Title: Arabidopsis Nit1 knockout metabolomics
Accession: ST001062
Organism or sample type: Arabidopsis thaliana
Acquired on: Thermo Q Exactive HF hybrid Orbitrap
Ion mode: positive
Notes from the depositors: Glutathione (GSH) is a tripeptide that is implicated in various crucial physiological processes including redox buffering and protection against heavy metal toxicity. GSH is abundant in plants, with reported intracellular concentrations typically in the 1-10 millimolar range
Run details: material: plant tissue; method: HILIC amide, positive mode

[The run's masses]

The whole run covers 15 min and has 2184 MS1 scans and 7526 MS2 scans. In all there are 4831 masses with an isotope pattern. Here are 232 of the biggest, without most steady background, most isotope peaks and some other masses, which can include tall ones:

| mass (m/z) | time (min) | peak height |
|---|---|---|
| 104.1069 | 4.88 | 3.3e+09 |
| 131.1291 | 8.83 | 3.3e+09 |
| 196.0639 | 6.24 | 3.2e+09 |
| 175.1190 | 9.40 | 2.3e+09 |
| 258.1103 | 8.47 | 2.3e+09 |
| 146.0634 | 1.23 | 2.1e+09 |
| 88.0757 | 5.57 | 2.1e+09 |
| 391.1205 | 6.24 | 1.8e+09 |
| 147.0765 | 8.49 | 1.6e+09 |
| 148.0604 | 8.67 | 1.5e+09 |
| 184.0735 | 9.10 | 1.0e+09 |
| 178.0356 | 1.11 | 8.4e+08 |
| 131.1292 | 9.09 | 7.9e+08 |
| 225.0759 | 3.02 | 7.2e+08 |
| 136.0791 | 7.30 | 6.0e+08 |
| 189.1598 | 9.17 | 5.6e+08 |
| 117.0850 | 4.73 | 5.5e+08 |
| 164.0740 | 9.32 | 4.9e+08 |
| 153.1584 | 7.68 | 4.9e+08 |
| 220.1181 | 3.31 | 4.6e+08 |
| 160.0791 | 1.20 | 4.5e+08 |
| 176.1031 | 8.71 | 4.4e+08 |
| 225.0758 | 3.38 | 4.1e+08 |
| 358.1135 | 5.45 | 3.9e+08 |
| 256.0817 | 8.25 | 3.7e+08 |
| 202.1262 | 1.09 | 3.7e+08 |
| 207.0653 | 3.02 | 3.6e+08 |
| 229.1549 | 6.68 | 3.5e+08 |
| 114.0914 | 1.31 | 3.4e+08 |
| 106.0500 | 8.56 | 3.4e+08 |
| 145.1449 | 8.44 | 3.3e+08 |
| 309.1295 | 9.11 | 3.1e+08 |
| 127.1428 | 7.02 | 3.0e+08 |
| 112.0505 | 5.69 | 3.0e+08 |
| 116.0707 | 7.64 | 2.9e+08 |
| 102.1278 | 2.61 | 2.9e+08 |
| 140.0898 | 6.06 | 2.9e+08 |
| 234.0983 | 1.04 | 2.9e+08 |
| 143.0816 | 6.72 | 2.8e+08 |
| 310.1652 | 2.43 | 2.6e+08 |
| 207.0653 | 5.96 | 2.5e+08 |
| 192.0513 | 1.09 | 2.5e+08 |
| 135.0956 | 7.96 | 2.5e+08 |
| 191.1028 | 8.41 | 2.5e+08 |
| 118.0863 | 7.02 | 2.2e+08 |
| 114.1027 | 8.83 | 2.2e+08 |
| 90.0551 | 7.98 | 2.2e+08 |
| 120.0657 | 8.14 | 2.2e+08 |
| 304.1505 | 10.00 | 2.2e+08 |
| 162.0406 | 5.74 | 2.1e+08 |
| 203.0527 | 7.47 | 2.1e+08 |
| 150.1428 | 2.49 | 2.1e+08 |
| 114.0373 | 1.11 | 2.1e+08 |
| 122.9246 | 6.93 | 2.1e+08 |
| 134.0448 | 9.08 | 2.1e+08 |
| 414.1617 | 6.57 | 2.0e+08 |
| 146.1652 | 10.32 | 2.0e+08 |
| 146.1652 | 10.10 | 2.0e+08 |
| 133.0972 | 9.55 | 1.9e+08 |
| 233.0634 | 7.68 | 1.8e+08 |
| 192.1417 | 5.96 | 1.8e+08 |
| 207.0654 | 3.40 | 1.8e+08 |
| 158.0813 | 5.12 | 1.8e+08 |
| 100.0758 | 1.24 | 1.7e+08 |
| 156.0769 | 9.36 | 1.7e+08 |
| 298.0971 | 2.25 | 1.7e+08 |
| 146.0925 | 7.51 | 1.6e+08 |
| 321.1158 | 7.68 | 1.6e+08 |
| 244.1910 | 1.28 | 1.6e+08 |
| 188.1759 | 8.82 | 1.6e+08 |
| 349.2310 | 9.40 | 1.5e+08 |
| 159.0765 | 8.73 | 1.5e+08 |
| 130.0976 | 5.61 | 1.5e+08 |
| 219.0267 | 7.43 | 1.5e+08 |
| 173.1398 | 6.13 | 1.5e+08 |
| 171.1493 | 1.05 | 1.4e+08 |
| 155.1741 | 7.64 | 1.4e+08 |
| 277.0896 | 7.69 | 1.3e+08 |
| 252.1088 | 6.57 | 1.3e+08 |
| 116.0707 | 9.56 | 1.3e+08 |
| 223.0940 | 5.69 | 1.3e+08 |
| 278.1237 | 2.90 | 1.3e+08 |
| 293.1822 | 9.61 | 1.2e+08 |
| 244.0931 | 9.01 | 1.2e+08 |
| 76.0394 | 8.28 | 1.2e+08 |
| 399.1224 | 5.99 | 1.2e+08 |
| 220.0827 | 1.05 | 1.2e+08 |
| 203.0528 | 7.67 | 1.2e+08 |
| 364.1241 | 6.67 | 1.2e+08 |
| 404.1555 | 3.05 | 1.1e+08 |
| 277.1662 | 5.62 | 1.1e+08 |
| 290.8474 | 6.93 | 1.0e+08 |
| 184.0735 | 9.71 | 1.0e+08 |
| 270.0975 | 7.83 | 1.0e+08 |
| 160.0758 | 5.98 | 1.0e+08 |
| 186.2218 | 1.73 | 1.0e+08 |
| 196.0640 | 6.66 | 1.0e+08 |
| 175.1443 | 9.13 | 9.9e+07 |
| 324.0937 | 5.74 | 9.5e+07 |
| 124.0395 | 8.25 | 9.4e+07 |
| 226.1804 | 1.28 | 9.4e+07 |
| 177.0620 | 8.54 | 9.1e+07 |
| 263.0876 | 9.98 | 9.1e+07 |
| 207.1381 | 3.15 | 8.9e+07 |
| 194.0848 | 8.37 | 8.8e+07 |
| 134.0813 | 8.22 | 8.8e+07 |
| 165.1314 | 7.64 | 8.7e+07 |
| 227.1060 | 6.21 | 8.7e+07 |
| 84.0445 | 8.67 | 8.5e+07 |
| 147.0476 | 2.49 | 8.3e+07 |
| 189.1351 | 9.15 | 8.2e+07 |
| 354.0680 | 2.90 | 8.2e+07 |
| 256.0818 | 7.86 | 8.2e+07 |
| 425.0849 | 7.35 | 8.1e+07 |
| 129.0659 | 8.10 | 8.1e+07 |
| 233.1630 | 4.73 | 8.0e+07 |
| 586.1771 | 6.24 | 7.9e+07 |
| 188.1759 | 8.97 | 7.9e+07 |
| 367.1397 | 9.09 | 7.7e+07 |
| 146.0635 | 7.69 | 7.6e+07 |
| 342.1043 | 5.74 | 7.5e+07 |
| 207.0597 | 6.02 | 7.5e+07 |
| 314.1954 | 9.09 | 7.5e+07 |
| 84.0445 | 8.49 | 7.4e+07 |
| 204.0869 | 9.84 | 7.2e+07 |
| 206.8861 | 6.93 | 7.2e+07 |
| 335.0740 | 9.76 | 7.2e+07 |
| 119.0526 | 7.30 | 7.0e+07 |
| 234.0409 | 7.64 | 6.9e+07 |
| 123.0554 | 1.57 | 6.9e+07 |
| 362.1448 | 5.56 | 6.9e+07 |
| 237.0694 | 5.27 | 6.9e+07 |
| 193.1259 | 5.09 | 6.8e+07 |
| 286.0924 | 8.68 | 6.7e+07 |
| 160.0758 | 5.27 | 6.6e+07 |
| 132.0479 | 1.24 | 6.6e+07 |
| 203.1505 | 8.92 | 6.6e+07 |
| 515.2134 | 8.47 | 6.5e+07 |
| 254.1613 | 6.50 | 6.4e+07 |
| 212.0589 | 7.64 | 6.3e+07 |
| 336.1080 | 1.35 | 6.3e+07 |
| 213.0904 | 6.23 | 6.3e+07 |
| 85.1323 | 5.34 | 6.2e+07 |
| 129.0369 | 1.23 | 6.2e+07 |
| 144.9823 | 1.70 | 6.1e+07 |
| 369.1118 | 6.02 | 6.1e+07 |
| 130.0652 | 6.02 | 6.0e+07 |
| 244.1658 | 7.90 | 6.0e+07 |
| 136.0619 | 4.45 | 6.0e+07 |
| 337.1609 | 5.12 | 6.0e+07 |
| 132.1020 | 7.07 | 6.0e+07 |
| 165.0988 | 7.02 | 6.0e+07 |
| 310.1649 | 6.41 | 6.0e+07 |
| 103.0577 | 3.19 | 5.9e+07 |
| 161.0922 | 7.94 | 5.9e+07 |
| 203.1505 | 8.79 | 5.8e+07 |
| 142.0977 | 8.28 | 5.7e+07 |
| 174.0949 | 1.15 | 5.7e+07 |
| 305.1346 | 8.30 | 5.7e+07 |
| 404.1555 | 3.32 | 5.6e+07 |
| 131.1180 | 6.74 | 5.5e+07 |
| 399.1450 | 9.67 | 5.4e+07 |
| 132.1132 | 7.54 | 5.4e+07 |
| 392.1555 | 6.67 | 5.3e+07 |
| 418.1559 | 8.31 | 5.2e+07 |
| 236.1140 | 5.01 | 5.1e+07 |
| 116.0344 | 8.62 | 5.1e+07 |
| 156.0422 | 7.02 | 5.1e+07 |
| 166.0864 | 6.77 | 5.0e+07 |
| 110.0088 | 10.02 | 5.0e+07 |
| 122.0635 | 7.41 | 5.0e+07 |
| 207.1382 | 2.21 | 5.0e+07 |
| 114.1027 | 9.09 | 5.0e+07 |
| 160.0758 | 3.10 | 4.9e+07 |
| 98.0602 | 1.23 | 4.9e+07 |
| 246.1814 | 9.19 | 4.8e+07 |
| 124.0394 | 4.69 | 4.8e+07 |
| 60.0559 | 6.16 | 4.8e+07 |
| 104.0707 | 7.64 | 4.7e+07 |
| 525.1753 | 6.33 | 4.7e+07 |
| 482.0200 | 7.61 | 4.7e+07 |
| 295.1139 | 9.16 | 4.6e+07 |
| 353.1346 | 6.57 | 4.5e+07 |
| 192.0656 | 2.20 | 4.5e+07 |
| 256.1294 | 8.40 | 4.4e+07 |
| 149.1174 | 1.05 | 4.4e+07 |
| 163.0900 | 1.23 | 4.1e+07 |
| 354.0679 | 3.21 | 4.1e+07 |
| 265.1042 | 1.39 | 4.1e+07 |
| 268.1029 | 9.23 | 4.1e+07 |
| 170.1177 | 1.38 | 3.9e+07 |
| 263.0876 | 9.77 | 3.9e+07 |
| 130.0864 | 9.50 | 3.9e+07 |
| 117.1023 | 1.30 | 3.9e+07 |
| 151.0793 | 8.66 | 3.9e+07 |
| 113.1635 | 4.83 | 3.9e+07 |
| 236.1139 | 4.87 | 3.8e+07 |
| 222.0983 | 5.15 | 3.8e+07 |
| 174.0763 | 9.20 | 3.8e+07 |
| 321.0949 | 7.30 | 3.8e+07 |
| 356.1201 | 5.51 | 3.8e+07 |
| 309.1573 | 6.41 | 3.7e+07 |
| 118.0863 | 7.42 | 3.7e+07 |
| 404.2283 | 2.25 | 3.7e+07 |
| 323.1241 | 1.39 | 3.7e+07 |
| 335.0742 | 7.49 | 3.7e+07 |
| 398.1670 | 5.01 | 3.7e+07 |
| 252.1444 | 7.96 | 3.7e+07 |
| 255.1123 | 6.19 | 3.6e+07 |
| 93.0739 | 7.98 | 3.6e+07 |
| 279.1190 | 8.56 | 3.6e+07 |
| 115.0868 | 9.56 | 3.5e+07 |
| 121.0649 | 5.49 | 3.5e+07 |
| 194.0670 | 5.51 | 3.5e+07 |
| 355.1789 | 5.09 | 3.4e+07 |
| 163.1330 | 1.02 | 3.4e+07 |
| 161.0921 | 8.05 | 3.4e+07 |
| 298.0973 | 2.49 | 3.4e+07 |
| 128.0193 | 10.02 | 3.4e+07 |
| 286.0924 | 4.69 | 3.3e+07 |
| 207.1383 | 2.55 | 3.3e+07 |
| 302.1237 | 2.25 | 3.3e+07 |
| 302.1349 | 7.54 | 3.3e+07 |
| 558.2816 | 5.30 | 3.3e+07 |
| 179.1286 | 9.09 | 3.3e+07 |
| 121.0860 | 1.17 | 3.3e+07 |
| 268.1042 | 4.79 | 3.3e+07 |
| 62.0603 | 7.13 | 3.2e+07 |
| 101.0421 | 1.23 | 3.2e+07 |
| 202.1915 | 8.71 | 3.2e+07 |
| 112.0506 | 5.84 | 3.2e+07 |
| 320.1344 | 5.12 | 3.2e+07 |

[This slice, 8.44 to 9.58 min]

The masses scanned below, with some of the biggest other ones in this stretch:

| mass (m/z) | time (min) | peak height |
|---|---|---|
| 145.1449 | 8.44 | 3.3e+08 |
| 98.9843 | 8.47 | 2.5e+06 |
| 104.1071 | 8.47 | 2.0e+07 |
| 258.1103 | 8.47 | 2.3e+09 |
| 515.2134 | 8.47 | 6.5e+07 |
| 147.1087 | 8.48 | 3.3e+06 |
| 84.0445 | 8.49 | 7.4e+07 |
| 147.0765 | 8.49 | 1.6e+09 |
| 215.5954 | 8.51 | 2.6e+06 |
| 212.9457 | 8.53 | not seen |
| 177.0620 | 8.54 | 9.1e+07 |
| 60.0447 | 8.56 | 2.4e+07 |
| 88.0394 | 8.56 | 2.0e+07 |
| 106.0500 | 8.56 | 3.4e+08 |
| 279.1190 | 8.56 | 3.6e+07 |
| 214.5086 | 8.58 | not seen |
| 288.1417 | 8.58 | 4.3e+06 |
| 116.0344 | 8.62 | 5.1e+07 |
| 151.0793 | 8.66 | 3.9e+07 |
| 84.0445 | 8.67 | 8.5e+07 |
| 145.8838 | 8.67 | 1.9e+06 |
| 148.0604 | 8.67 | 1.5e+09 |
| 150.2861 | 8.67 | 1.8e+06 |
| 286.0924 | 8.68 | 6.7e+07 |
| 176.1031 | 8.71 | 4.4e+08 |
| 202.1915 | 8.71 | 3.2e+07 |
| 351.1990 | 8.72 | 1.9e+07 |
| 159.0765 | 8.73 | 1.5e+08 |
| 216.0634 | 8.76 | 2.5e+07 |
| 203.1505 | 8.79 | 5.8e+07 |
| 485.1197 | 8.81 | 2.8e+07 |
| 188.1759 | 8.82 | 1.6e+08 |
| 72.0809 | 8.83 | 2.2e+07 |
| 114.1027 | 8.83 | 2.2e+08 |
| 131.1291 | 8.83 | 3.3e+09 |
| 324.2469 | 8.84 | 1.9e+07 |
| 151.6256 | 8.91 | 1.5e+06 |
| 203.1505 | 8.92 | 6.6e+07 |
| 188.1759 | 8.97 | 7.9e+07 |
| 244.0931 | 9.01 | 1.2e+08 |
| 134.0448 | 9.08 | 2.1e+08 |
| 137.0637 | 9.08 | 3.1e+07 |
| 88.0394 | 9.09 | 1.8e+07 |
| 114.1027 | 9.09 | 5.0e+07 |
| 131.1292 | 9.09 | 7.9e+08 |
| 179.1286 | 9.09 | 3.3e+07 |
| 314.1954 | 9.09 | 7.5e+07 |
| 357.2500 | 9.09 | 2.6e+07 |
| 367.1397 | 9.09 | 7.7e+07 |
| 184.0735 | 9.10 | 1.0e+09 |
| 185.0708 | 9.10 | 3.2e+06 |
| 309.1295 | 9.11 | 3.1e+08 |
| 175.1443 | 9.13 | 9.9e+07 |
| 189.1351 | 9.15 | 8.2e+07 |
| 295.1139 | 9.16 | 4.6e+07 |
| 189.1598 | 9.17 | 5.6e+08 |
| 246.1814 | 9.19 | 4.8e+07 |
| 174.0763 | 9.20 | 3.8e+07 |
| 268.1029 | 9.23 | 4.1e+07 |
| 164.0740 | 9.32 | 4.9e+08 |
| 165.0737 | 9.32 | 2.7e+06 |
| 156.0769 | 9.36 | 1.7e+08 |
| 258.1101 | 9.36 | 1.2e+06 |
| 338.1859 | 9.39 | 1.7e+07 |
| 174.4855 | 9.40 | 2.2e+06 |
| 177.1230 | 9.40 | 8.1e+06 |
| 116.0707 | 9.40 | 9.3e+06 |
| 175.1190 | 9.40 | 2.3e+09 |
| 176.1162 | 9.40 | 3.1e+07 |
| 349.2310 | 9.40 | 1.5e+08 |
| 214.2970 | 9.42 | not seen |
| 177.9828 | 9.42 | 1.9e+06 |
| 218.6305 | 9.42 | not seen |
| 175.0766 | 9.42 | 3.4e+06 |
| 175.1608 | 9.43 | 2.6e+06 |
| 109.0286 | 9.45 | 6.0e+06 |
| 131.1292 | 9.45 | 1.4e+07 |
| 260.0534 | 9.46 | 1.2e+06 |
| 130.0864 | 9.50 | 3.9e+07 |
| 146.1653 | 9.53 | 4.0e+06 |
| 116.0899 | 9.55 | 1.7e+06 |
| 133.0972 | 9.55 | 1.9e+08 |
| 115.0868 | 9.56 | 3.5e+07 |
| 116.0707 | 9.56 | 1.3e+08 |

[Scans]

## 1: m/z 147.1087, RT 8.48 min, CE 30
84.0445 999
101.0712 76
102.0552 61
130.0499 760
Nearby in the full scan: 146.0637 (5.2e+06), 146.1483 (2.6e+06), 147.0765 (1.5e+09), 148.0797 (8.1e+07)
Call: Not annotated. The spectrum may be mixed.

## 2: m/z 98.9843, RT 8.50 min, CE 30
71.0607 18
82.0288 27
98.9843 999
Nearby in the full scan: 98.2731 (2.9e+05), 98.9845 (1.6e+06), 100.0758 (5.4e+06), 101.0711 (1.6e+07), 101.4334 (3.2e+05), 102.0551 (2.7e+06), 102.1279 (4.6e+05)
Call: The ion is H4O4P+. May be an in-source fragment.

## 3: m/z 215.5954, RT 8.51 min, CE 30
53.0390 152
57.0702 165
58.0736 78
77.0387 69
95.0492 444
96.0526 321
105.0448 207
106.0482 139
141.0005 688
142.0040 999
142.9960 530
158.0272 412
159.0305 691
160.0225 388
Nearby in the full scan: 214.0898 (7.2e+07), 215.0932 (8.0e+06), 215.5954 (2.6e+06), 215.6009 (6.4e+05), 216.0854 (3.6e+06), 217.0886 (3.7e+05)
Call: Unknown. The spectrum may be mixed.

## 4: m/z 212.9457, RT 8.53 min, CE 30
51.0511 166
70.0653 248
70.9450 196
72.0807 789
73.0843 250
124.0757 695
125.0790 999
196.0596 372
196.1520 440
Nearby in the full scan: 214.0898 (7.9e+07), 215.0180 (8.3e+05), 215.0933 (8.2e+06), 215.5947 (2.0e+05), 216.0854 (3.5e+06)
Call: Unknown.

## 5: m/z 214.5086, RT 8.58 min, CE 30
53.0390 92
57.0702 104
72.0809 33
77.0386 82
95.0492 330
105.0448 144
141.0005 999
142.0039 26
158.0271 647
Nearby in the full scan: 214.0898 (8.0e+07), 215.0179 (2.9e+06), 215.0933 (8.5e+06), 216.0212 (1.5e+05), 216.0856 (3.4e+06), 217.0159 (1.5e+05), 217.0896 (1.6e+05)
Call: Not annotated.

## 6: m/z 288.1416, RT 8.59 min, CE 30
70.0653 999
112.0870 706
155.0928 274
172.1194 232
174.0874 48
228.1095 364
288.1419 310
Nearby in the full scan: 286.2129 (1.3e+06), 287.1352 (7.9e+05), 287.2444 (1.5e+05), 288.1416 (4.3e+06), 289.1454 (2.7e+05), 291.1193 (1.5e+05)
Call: Small ions: 172.1194 C6H14N5O+, 155.0928 C6H11N4O+, 112.0870 C5H10N3+, 70.0653 C4H8N+.

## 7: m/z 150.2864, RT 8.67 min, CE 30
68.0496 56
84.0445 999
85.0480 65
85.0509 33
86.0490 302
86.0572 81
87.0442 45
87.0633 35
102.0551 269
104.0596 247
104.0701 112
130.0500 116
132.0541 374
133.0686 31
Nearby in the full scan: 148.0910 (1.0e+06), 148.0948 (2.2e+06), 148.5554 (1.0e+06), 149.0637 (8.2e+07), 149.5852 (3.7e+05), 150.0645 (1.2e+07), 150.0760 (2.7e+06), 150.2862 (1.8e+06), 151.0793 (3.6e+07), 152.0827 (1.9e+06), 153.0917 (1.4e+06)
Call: Unknown. The spectrum may be mixed.

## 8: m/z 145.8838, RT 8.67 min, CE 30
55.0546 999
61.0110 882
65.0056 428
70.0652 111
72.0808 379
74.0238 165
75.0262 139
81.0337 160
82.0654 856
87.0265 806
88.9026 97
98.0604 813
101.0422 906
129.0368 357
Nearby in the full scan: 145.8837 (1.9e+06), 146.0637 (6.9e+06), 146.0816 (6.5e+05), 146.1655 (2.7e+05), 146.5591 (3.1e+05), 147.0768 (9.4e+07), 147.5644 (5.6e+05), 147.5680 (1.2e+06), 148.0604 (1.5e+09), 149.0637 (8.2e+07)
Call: Not annotated. The spectrum may be mixed.

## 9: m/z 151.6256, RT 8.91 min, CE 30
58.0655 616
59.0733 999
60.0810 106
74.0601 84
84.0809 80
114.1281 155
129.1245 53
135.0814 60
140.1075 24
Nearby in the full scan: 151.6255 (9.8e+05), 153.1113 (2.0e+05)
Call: Not annotated.

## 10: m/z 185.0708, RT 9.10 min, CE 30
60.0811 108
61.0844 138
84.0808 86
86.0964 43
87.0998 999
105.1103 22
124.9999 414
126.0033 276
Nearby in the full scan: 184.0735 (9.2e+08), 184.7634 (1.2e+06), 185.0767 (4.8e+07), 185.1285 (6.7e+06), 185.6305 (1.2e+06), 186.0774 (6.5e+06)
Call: Small ions: 60.0811 C3H10N+. The spectrum may be mixed.

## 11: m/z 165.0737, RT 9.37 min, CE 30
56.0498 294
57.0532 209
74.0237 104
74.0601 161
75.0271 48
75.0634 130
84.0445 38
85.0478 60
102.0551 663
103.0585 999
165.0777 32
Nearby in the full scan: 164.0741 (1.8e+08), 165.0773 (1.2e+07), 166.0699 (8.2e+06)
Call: Small ions: 74.0601 C3H8NO+, 56.0498 C3H6N+. The spectrum may be mixed.

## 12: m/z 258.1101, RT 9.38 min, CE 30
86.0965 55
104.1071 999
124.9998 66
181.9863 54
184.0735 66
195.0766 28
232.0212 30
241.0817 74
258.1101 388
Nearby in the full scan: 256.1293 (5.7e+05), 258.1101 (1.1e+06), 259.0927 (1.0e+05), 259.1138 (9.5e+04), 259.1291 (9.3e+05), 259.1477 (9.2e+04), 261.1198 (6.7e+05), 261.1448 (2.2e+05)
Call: Ranked ion formulas (unconfirmed): C8H21NO6P+, score 0.75; C13H17NNaO3+, score 0.12. Top candidate: [M+H]+ of C8H20NO6P. Under C8H21NO6P+: assigned ions: 184.0735 C5H15NO4P+, 124.9998 C2H6O4P+, 104.1071 C5H14NO+, 86.0965 C5H12N+. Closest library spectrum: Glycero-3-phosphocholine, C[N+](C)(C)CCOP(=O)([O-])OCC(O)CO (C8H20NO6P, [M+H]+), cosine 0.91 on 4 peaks; too weak to name it.

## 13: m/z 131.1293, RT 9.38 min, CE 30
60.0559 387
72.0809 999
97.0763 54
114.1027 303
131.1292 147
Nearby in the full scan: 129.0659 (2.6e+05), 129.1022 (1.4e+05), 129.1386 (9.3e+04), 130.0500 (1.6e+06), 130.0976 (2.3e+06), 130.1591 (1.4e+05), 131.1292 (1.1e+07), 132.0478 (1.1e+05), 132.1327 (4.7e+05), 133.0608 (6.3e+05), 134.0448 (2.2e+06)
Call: Mass differences fit NH3 to 114.1027. Fragments: 114.1027 C5H12N3+, 72.0809 C4H10N+. Tentatively Agmatine, N=C(N)NCCCCN (C5H14N4, [M+H]+). Confidence 0.58. Class: Organonitrogen compounds.
Possible structures for C5H14N4 [M+H]+ (probability):
  58% Agmatine, N=C(N)NCCCCN
  42% not listed

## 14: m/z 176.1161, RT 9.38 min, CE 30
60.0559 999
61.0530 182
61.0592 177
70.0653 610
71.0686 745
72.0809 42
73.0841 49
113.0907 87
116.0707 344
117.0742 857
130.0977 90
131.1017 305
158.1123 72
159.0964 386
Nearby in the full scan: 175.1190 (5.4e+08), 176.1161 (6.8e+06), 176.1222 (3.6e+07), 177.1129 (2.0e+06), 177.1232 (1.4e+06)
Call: Small ions: 130.0977 C5H12N3O+, 116.0707 C5H10NO2+, 70.0653 C4H8N+. The spectrum may be mixed.

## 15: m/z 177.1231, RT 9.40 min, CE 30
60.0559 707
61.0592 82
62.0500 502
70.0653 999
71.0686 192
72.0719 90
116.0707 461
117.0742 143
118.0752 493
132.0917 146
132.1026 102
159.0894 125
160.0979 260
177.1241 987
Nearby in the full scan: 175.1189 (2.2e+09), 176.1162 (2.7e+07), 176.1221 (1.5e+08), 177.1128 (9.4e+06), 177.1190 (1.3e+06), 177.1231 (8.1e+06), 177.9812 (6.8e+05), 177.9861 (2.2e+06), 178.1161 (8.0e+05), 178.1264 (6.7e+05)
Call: Small ions: 116.0707 C5H10NO2+, 70.0653 C4H8N+. The spectrum may be mixed.

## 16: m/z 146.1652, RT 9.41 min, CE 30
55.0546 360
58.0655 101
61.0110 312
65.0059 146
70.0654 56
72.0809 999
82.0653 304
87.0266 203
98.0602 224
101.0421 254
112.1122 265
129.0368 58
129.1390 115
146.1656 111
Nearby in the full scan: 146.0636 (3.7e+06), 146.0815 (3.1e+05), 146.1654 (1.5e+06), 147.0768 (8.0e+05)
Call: Fragment formulas: 72.0809 C4H10N+, 55.0546 C4H7+. Likely spermidine, NCCCCNCCCN or a close isomer (C7H19N3, [M+H]+). The spectrum may be mixed.

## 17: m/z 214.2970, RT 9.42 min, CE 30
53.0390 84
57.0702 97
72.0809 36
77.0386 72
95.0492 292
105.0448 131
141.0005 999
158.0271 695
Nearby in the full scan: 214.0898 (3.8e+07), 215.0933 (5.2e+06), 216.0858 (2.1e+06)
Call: No confident match or formula.

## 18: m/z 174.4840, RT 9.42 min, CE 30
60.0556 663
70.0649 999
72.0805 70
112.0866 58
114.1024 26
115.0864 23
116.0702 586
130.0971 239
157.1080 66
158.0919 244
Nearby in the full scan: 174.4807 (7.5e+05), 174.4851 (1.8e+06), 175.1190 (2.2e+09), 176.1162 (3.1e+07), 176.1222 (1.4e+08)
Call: Not annotated.

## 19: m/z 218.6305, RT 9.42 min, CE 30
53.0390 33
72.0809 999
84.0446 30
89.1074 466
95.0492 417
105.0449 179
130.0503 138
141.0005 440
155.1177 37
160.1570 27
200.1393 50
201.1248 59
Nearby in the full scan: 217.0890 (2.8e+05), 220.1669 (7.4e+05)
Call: No confident match or formula.

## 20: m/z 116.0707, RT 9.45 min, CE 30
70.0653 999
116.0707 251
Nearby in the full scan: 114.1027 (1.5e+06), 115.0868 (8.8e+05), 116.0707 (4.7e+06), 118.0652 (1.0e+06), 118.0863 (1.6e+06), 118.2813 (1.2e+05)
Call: Mass differences fit CH2O2 to 70.0653. Ion C5H10NO2+, likely [M+H]+ of C5H9NO2; structure open. Confidence 0.73. Class: Carboxylic acids and derivatives. This scan alone may not settle the call.
Possible structures for C5H9NO2 [M+H]+ (probability):
  32% Proline, O=C(O)C1CCCN1
  5% Allylglycine, C=CCC(N)C(=O)O
  63% not listed

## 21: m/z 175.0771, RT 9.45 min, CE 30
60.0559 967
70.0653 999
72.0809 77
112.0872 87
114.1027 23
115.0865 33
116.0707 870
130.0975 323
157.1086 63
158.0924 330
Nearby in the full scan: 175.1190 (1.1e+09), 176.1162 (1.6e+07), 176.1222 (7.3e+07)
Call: Small ions: 130.0975 C5H12N3O+, 112.0872 C5H10N3+. The spectrum may be mixed.

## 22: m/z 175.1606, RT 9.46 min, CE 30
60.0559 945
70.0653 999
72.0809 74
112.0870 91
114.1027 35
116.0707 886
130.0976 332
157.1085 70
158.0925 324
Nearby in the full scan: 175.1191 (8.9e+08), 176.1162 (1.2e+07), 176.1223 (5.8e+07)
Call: No annotation. The spectrum may be mixed.

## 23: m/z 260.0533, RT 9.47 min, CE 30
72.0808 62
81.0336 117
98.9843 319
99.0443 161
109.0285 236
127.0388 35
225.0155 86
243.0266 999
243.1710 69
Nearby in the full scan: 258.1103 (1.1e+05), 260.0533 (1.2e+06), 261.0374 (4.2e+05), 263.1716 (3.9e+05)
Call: Mass differences fit NH3 to 243.0266. Fragment formulas: 243.0266 C6H12O8P+, 109.0285 C6H5O2+, 98.9843 H4O4P+. Ion C6H15NO8P+, likely [M+NH4]+ of C6H11O8P; structure open. Confidence 0.90.
Possible structures for C6H11O8P [M+NH4]+ (probability):
  24% Inositol cyclic phosphate, O=P1(O)OC2C(O)C(O)C(O)C(O)C2O1
  76% not listed

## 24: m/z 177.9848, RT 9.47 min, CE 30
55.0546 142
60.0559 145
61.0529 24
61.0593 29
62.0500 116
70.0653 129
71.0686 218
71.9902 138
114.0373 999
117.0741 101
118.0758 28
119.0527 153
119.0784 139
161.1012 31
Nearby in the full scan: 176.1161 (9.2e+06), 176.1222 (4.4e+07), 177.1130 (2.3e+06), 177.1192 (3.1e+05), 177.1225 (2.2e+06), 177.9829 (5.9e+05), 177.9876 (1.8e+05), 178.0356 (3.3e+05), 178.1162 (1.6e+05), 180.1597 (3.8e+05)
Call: Unassigned. The spectrum may be mixed.

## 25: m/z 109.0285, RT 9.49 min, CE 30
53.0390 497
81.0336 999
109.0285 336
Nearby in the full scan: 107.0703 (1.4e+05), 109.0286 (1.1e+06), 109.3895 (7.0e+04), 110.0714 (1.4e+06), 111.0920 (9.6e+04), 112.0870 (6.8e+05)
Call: Mass differences fit CO to 81.0336. Assigned ions: 81.0336 C5H5O+, 53.0390 C4H5+. Ion C6H5O2+, likely [M+H]+ of C6H4O2; structure open. Confidence 0.75.
Possible structures for C6H4O2 [M+H]+ (probability):
  11% 1,4-benzoquinone, O=C1C=CC(=O)C=C1
  3% 1,2-Benzoquinone, O=C1C=CC=CC1=O
  86% not listed

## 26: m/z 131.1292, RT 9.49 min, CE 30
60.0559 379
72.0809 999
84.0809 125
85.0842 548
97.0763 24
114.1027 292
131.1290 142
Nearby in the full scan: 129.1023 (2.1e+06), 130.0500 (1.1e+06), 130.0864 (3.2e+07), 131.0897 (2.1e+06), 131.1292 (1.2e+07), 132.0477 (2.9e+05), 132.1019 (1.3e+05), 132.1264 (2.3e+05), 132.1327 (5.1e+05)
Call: Mass differences fit NH3 to 114.1027. Likely Agmatine, N=C(N)NCCCCN (C5H14N4, [M+H]+). Confidence 0.87. Class: Organonitrogen compounds.
Possible structures for C5H14N4 [M+H]+ (probability):
  87% Agmatine, N=C(N)NCCCCN
  13% not listed

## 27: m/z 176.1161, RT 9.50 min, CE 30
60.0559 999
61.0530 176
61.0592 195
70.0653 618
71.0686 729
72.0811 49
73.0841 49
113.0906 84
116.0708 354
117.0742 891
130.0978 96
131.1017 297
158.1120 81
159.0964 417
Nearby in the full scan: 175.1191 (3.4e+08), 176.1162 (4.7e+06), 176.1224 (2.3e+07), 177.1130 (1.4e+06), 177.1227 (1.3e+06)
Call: Small ions: 130.0978 C5H12N3O+, 116.0708 C5H10NO2+, 70.0653 C4H8N+. The spectrum may be mixed.

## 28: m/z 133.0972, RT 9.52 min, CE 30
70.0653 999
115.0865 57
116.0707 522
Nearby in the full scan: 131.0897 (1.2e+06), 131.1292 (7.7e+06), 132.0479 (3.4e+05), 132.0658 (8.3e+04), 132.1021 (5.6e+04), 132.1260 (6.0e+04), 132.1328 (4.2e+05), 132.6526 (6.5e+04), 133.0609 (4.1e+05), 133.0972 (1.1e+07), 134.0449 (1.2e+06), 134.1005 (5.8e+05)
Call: Mass differences fit NH3 to 116.0707. Assigned product ions: 116.0707 C5H10NO2+, 70.0653 C4H8N+. Likely Ornithine, NCCCC(N)C(=O)O (C5H12N2O2, [M+H]+). Confidence 0.83. Class: Carboxylic acids and derivatives.
Possible structures for C5H12N2O2 [M+H]+ (probability):
  83% Ornithine, NCCCC(N)C(=O)O
  17% not listed

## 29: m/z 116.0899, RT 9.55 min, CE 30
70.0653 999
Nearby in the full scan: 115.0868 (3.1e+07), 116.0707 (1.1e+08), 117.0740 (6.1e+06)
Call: The ion is C5H11N2O+. Confidence 0.97. Class: Carboxylic acids and derivatives. What was isolated is the M+1 isotope of that ion. The spectrum may be mixed.

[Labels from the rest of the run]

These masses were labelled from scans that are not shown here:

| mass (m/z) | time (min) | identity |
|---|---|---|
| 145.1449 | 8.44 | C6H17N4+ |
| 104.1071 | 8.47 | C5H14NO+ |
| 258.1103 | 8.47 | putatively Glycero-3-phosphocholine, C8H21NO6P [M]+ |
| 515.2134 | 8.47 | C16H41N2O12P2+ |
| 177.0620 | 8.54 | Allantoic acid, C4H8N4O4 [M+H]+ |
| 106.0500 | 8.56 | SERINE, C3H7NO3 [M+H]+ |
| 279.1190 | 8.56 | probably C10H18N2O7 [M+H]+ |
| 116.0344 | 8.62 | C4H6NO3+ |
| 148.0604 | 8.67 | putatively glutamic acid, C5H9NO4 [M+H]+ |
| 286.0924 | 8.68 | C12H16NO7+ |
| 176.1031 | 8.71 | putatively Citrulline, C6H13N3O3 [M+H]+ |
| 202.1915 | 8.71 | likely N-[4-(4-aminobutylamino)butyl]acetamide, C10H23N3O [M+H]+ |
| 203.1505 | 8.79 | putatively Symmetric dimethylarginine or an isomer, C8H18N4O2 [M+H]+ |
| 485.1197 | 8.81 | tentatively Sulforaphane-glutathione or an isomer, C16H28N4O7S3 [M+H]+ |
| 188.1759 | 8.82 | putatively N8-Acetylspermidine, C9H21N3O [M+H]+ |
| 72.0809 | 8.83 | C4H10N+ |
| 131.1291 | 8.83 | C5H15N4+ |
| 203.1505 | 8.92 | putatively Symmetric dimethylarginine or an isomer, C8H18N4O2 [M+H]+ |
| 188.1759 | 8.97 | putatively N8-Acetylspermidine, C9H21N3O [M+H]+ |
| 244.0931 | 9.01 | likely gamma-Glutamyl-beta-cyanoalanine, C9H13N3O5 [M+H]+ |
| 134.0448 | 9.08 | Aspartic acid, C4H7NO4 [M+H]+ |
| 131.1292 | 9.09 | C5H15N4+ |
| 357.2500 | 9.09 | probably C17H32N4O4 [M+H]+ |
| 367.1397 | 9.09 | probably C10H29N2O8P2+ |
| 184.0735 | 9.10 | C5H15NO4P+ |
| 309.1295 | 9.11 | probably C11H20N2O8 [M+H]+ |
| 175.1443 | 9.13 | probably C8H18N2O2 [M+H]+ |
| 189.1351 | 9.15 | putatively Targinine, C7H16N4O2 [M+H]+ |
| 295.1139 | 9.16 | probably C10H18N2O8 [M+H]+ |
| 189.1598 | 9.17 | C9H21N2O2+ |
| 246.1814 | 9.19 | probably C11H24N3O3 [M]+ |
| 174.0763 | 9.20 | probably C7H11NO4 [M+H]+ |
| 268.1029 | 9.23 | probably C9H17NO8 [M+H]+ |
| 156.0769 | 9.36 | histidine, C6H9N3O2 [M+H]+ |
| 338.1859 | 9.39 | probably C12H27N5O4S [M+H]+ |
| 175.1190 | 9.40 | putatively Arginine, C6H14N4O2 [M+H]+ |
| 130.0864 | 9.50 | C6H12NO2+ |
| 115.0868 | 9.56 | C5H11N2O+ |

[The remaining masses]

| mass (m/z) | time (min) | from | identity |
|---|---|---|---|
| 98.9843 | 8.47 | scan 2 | probably H4O4P+ |
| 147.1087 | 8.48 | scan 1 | unassigned |
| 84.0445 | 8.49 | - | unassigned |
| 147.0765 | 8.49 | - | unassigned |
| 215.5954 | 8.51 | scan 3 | unassigned |
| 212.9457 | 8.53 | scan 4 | unassigned |
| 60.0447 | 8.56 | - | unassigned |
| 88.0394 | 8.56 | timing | probably [M+H-H2O]+ of the molecule that gives 106.0500 (SERINE) |
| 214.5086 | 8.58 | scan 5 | unassigned |
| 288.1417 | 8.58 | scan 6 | unassigned |
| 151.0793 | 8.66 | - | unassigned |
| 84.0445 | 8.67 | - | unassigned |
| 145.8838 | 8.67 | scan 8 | unassigned |
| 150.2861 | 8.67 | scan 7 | unassigned |
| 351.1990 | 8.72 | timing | probably [2M+H]+ of the molecule that gives 176.1031 (putatively Citrulline) |
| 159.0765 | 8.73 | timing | probably [M+H-NH3]+ of the molecule that gives 176.1031 (putatively Citrulline) |
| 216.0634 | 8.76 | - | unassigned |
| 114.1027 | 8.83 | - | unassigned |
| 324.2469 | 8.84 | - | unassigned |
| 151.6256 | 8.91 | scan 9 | unassigned |
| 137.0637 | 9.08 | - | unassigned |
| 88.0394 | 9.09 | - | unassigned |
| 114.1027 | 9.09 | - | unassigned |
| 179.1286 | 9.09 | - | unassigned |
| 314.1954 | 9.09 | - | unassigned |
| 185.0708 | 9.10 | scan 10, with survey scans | probably an isotope peak of 184.0735 |
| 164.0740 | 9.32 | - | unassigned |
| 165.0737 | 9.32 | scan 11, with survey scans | probably an isotope peak of 164.0740 |
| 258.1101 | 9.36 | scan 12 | unassigned |
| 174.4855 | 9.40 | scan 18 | unassigned |
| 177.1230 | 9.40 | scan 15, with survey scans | probably an isotope peak of 175.1190 |
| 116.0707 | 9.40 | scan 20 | probably C5H9NO2 [M+H]+ |
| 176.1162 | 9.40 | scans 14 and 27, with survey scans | probably an isotope peak of 175.1190 |
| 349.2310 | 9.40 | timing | probably [2M+H]+ of the molecule that gives 175.1190 (putatively Arginine) |
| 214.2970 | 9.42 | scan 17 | unassigned |
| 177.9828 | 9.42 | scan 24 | unassigned |
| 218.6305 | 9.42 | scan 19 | unassigned |
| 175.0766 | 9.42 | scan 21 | unassigned |
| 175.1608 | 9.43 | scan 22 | unassigned |
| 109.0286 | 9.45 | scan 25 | probably C6H4O2 [M+H]+ |
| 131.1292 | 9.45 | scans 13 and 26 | likely Agmatine, C5H14N4 [M+H]+ |
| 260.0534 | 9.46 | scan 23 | probably C6H11O8P [M+NH4]+ |
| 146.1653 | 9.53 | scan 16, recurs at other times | likely spermidine or an isomer, C7H19N3 [M+H]+ (the spectrum may be mixed) (perhaps background, or a peak's tail) |
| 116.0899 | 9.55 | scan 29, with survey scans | probably an isotope peak of 115.0868 |
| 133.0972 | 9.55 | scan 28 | likely Ornithine, C5H12N2O2 [M+H]+ |
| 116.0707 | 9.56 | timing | probably [M+H-NH3]+ of the molecule that gives 133.0972 (likely Ornithine) |

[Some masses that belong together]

- At 8.56 min, 2 masses probably come from one molecule, SERINE (C3H7NO3): 106.0500 [M+H]+ and 88.0394 [M+H-H2O]+.
- At 8.71 min, 3 masses probably come from one molecule, putatively Citrulline (C6H13N3O3): 176.1031 [M+H]+, 351.1990 [2M+H]+ and 159.0765 [M+H-NH3]+.
- At 9.40 min, 2 masses probably come from one molecule, putatively Arginine (C6H14N4O2): 175.1190 [M+H]+ and 349.2310 [2M+H]+.
- At 9.55 min, 2 masses probably come from one molecule, likely Ornithine (C5H12N2O2): 133.0972 [M+H]+ and 116.0707 [M+H-NH3]+.